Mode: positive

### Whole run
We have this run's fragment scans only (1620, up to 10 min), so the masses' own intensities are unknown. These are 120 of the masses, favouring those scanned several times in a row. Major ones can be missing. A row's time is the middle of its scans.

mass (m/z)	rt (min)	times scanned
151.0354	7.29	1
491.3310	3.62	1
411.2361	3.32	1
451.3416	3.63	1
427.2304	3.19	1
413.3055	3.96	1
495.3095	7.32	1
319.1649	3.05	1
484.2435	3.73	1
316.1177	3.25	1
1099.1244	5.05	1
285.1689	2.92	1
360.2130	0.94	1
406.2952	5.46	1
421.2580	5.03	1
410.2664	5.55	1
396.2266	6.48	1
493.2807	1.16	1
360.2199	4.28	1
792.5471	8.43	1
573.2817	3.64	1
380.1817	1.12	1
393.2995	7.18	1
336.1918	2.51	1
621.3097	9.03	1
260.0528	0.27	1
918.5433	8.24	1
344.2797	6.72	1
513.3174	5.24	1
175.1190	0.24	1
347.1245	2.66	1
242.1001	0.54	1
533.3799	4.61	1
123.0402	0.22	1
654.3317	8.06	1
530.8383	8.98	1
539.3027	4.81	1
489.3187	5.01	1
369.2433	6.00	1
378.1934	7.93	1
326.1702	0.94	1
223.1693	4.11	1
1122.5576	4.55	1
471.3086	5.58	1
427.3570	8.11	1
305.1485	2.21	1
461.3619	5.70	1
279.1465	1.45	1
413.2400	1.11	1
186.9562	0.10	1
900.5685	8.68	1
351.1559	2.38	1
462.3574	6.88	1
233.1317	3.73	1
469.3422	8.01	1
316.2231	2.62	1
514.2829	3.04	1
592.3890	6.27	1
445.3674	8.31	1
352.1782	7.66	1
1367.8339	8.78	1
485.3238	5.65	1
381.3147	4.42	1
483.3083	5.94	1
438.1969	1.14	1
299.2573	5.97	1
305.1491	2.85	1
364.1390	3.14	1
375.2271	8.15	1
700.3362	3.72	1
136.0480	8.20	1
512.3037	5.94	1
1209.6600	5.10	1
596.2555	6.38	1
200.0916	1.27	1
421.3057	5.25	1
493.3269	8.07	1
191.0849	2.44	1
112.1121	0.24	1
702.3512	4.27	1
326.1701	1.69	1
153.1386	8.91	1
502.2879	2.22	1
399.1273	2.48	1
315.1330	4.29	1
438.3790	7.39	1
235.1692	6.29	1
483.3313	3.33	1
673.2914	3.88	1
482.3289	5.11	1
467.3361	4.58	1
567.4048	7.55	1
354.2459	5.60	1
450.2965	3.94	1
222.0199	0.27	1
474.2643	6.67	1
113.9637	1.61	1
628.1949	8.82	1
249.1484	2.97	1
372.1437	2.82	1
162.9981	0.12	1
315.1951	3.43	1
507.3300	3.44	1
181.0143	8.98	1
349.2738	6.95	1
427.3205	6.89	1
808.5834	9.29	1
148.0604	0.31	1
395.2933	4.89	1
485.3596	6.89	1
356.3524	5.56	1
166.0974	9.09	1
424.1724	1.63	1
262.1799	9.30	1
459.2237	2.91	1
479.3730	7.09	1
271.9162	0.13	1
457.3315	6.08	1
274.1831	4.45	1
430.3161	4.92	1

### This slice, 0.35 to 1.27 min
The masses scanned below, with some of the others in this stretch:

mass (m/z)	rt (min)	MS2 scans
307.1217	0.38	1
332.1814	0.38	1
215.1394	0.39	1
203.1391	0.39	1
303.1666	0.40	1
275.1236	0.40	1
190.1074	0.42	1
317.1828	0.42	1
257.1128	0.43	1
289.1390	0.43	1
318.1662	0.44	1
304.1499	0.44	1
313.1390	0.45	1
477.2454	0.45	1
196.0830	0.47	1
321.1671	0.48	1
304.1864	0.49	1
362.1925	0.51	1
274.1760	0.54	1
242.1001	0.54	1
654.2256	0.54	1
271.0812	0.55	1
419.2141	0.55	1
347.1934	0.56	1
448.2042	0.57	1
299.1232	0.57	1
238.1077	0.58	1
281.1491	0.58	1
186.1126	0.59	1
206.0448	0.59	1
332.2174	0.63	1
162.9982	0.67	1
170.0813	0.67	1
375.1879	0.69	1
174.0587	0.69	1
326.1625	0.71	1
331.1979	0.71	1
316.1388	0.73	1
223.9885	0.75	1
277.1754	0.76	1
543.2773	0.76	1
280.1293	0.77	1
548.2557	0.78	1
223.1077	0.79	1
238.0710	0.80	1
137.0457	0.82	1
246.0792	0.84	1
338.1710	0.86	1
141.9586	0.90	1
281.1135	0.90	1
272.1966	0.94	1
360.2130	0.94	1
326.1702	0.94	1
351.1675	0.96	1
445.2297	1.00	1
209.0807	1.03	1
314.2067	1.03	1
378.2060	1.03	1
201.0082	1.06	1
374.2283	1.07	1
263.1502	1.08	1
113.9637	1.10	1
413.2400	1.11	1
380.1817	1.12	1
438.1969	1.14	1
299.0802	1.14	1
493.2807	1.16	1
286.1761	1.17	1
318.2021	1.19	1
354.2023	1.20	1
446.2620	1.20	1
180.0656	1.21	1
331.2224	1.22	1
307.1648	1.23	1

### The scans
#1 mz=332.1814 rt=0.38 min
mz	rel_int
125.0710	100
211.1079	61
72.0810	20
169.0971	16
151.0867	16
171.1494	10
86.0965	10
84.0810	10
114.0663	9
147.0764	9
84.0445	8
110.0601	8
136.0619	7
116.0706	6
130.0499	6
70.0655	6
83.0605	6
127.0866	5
Ion C14H26N3O6+, likely [M+H]+ of C14H25N3O6; structure open. Estimated probability 0.74.

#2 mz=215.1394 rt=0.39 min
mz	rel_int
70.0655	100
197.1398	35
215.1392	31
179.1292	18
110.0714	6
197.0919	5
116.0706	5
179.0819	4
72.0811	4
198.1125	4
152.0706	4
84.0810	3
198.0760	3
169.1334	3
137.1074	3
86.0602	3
Ion C10H19N2O3+, likely [M+H]+ of C10H18N2O3; structure open. Estimated probability 0.99.
Structure candidates for C10H18N2O3 [M+H]+, most likely first:
- H-Pro-Val-OH, CC(C)C(NC(=O)C1CCCN1)C(=O)O 0.24
- something else 0.76

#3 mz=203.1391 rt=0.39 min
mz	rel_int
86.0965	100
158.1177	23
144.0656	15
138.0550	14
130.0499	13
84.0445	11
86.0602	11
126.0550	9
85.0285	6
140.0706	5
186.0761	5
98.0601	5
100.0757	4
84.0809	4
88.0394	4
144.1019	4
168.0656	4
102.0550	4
Ion C9H19N2O3+, likely [M+H]+ of C9H18N2O3; structure open. Estimated probability 0.95. Likely class: Carboxylic acids and derivatives.
Structure candidates for C9H18N2O3 [M+H]+, most likely first:
- Leu-ala, CC(C)CC(N)C(=O)NC(C)C(=O)O 0.21
- H-ile-ala-oh, CCC(C)C(N)C(=O)NC(C)C(=O)O 0.06
- something else 0.73

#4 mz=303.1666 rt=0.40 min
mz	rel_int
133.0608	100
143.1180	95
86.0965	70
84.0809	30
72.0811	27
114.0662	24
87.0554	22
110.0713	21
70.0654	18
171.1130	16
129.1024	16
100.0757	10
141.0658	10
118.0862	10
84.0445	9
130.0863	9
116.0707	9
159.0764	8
Ion C12H23N4O5+, likely [M+H]+ of C12H22N4O5; structure open. Estimated probability 0.96. Likely class: Polypeptides.

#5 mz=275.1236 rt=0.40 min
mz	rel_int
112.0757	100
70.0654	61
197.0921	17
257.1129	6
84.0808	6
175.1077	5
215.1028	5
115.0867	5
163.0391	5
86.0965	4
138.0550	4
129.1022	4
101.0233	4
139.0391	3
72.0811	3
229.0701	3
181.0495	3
Ion C11H19N2O6+, likely [M+H]+ of C11H18N2O6; structure open. Estimated probability 0.99. Likely class: Carboxylic acids and derivatives.
Structure candidates for C11H18N2O6 [M+H]+, most likely first:
- CC(=O)NCCCC(NC(=O)CCC(=O)O)C(=O)O (in silico) 0.11
- CC(=O)NC(CCCNC(=O)CCC(=O)O)C(=O)O (in silico) 0.06
- something else 0.83

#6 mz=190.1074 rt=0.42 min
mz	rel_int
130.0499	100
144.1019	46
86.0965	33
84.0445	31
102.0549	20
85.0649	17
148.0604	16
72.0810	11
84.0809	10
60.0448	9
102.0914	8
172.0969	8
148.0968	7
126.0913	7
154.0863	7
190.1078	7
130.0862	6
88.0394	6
Ion formula C8H16NO4+; adduct and structure open. Estimated probability 1.00.

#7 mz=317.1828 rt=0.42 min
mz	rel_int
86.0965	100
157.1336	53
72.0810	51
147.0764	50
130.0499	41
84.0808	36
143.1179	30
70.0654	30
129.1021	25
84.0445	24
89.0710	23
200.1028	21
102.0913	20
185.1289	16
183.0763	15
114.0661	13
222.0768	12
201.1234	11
Ion C13H25N4O5+, likely [M+H]+ of C13H24N4O5; structure open. Estimated probability 0.95.

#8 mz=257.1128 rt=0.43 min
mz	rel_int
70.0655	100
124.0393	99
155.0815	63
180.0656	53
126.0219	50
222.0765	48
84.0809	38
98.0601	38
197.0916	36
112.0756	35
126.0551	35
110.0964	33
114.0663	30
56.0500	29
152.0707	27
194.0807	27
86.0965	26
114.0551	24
Ion formula C11H17N2O5+; adduct and structure open. Estimated probability 0.99.

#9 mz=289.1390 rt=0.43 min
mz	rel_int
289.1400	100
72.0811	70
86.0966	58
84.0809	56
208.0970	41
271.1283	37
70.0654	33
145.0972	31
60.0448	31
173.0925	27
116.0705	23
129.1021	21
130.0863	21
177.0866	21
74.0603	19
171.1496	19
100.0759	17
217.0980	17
Ion formula C12H21N2O6+; adduct and structure open. Estimated probability 0.97.

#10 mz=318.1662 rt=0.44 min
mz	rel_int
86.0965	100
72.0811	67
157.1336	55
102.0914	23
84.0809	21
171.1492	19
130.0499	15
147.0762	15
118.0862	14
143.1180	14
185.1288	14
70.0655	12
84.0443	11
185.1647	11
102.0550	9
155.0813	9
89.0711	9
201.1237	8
Ion C13H24N3O6+, likely [M+H]+ of C13H23N3O6; structure open. Estimated probability 0.96.

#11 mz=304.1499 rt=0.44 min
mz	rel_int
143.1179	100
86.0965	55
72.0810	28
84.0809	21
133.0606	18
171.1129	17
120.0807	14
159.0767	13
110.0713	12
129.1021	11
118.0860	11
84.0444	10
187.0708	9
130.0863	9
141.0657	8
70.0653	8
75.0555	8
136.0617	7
Ion C12H22N3O6+, likely [M+H]+ of C12H21N3O6; structure open. Estimated probability 0.98.
Structure candidates for C12H21N3O6 [M+H]+, most likely first:
- Gly-Ile-Asp, CCC(C)C(NC(=O)CN)C(=O)NC(CC(=O)O)C(=O)O 0.09
- Gly-Leu-Asp, CC(C)CC(NC(=O)CN)C(=O)NC(CC(=O)O)C(=O)O 0.04
- something else 0.87

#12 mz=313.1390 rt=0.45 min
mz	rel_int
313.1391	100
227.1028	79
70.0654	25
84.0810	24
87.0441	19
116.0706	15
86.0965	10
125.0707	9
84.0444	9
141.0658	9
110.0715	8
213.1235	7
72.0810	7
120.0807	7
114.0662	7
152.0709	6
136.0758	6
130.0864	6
Best ion formula, uncertain: C14H21N2O6+. Estimated probability 0.64.

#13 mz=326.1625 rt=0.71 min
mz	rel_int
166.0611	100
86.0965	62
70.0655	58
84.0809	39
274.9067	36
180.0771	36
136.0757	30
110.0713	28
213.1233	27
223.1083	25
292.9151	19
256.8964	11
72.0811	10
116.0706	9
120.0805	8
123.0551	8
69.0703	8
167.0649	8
Tentative formulas, best first: C16H25ClN3O2+ 0.26; C15H25N3O3P+ 0.11. Fragments with one fitting formula: 136.0757 C8H10NO+, 110.0713 C5H8N3+, 86.0965 C5H12N+, 84.0809 C5H10N+, 70.0655 C4H8N+. Possible markers: 136.0757 (tyrosine immonium), 110.0713 (histidine immonium), 86.0965 (leucine or isoleucine immonium).

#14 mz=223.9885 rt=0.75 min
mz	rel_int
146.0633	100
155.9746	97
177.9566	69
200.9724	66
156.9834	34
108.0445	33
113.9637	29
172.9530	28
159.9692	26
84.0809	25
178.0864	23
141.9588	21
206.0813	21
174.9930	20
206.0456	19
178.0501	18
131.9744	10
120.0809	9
Reads as inorganic or metal-containing ion. Estimated probability 0.80.

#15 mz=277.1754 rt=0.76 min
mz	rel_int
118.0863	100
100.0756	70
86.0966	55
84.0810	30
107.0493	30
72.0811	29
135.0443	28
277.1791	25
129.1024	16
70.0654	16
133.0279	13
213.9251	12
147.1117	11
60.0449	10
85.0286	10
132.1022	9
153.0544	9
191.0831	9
Ion C12H25N2O5+, likely [M+H]+ of C12H24N2O5; structure open. Estimated probability 0.79. Likely class: Carboxylic acids and derivatives.
Structure candidates for C12H24N2O5 [M+H]+, most likely first:
- CCC(C)C(NC(=O)C(N)C(C)C(O)CO)C(=O)O (in silico) 0.10
- something else 0.90

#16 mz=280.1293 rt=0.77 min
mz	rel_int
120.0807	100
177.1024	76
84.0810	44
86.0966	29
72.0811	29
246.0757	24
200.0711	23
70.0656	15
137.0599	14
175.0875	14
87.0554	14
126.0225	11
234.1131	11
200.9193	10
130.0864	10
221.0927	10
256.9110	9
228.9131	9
Tentatively asparaginyl-phenylalanine, NC(=O)CC(N)C(=O)NC(Cc1ccccc1)C(=O)O or a related isomer (C13H17N3O4, [M+H]+). Estimated probability 0.66.

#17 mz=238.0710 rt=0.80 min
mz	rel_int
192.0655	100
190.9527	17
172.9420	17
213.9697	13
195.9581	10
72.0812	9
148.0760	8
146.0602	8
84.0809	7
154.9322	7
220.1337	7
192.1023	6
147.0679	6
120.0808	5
Ion C11H12NO5+, likely [M+H]+ of C11H11NO5; structure open. Estimated probability 0.90.
Structure candidates for C11H11NO5 [M+H]+, most likely first:
- N-(carboxycarbonyl)-phenylalanine, O=C(O)C(=O)NC(Cc1ccccc1)C(=O)O 0.40
- something else 0.60

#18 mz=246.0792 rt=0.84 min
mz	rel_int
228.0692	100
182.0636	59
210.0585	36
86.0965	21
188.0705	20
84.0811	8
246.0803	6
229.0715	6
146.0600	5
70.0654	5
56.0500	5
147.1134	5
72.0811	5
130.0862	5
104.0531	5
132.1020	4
Best ion formula, uncertain: C10H16NO4S+. Estimated probability 0.54.

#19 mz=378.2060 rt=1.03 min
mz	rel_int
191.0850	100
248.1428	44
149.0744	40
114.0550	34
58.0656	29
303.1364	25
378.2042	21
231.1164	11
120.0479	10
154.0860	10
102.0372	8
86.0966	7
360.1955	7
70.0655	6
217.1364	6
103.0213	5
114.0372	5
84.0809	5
Ion C16H32N3O5S+, likely [M+H]+ of C16H31N3O5S; structure open. Estimated probability 0.99.

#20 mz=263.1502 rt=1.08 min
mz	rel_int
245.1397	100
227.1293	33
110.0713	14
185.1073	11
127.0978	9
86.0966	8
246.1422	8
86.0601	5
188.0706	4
Level 4: C13H18N4O2 | [M+H]+.

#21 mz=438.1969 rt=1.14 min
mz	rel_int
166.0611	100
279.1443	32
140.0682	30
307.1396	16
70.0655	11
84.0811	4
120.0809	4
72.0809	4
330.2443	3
Ion formula C18H32NO11+; adduct and structure open. A better scan would help confirm this.

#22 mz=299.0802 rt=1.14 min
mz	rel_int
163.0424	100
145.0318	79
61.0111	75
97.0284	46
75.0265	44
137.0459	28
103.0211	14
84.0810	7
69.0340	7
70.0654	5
5'-Methylthioinosine, C11H14N4O4S, [M+H]+, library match (level 2). SMILES c12ncn(C3OC(CSC)C(O)C3O)c1[nH]cnc2=O

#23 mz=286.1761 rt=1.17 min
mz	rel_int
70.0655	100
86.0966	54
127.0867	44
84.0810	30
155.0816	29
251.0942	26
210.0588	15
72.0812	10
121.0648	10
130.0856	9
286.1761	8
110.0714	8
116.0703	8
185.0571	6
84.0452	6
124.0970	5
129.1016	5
Ion C13H24N3O4+, likely [M+H]+ of C13H23N3O4; structure open. Estimated probability 0.97.
Structure candidates for C13H23N3O4 [M+H]+, most likely first:
- Gly-Pro-Ile, CCC(C)C(NC(=O)C1CCCN1C(=O)CN)C(=O)O 0.15
- Gly-Pro-Leu, CC(C)CC(NC(=O)C1CCCN1C(=O)CN)C(=O)O 0.10
- something else 0.75

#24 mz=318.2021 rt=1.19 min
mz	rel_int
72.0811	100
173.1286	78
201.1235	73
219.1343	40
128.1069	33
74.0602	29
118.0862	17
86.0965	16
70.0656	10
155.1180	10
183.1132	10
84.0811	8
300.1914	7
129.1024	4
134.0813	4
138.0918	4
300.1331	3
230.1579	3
Ion C14H28N3O5+, likely [M+H]+ of C14H27N3O5; structure open. Estimated probability 1.00.
Structure candidates for C14H27N3O5 [M+H]+, most likely first:
- Val-Thr-Val, CC(C)C(N)C(=O)NC(C(=O)NC(C(=O)O)C(C)C)C(C)O 0.49
- something else 0.51

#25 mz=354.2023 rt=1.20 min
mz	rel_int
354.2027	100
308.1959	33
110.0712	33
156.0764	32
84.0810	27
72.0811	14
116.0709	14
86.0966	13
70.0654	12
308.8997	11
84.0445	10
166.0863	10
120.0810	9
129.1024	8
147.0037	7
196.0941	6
Ion C17H28N3O5+, likely [M+H]+ of C17H27N3O5; structure open. Estimated probability 0.71.

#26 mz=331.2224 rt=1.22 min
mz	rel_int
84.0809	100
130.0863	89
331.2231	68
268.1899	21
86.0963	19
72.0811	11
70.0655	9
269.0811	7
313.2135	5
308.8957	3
Level 3: related to the [M+H]+ ion of Lys-C8:0, CCCCCCCC(=O)NC(CCCCN)C(=O)O, with +C2H2O2 (+58.0055 Da). That gives C16H30N2O5 ([M+H]+). The formula is firmer than the structure.

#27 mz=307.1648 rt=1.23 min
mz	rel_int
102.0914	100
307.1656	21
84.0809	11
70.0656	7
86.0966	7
Level 4: C16H22N2O4 | [M+H]+.

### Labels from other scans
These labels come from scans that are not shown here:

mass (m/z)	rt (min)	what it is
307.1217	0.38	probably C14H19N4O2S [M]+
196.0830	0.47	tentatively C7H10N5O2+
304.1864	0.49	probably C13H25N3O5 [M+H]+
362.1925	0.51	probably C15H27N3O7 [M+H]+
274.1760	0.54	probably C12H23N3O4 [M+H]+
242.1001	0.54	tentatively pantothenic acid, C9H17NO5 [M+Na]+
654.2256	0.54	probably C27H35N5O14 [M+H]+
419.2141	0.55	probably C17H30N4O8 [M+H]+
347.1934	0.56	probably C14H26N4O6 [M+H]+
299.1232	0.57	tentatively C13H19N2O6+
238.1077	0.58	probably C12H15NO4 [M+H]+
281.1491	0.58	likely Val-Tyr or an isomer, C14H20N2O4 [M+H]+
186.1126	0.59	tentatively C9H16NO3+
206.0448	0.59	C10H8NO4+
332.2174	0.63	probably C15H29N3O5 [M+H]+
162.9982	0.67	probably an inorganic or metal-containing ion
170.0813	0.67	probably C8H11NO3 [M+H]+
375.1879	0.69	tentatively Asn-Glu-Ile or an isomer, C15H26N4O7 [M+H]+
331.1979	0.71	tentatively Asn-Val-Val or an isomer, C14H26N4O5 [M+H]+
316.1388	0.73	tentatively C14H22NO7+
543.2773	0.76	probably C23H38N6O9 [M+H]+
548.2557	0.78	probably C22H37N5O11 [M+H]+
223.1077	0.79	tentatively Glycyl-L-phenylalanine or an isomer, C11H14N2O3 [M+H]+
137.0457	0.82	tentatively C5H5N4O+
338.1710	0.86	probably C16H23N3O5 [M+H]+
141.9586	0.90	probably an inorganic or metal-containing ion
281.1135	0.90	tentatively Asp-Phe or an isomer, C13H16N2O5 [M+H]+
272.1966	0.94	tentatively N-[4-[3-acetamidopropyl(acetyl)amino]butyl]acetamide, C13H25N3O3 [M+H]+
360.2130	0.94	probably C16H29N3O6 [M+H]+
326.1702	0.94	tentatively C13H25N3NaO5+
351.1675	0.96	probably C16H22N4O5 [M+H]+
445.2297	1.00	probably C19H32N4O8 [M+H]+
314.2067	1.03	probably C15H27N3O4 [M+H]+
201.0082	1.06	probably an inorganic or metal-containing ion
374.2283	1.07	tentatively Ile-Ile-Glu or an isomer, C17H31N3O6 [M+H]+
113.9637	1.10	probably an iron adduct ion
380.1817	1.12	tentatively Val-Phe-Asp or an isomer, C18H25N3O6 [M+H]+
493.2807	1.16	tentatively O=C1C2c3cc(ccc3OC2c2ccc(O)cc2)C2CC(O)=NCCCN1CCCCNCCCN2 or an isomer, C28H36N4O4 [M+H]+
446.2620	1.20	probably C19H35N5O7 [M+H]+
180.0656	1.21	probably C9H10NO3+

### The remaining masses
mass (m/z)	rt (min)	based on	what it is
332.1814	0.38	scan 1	probably C14H25N3O6 [M+H]+
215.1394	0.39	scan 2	probably C10H18N2O3 [M+H]+
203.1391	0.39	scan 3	probably C9H18N2O3 [M+H]+
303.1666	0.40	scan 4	probably C12H22N4O5 [M+H]+
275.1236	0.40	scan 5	probably C11H18N2O6 [M+H]+
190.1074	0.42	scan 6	C8H16NO4+
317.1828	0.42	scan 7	probably C13H24N4O5 [M+H]+
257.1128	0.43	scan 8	C11H17N2O5+
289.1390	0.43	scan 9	C12H21N2O6+
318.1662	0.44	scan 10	probably C13H23N3O6 [M+H]+
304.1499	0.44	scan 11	probably C12H21N3O6 [M+H]+
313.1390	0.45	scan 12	tentatively C14H21N2O6+
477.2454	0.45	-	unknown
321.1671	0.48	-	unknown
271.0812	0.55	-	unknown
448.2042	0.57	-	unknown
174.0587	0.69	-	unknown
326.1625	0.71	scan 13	unknown
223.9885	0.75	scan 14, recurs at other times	probably an inorganic or metal-containing ion (perhaps background, or a peak's tail)
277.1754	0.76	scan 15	probably C12H24N2O5 [M+H]+
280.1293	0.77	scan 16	tentatively asparaginyl-phenylalanine or an isomer, C13H17N3O4 [M+H]+
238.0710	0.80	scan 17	probably C11H11NO5 [M+H]+
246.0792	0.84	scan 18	tentatively C10H16NO4S+
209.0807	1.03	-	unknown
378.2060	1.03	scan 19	probably C16H31N3O5S [M+H]+
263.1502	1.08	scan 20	probably C13H18N4O2 [M+H]+
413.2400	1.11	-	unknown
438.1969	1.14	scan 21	probably C18H32NO11+
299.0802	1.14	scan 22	putatively 5'-Methylthioinosine, C11H14N4O4S [M+H]+
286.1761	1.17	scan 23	probably C13H23N3O4 [M+H]+
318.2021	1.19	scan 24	probably C14H27N3O5 [M+H]+
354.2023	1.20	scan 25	probably C17H27N3O5 [M+H]+
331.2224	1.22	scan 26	probably C16H30N2O5 [M+H]+
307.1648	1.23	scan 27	probably C16H22N2O4 [M+H]+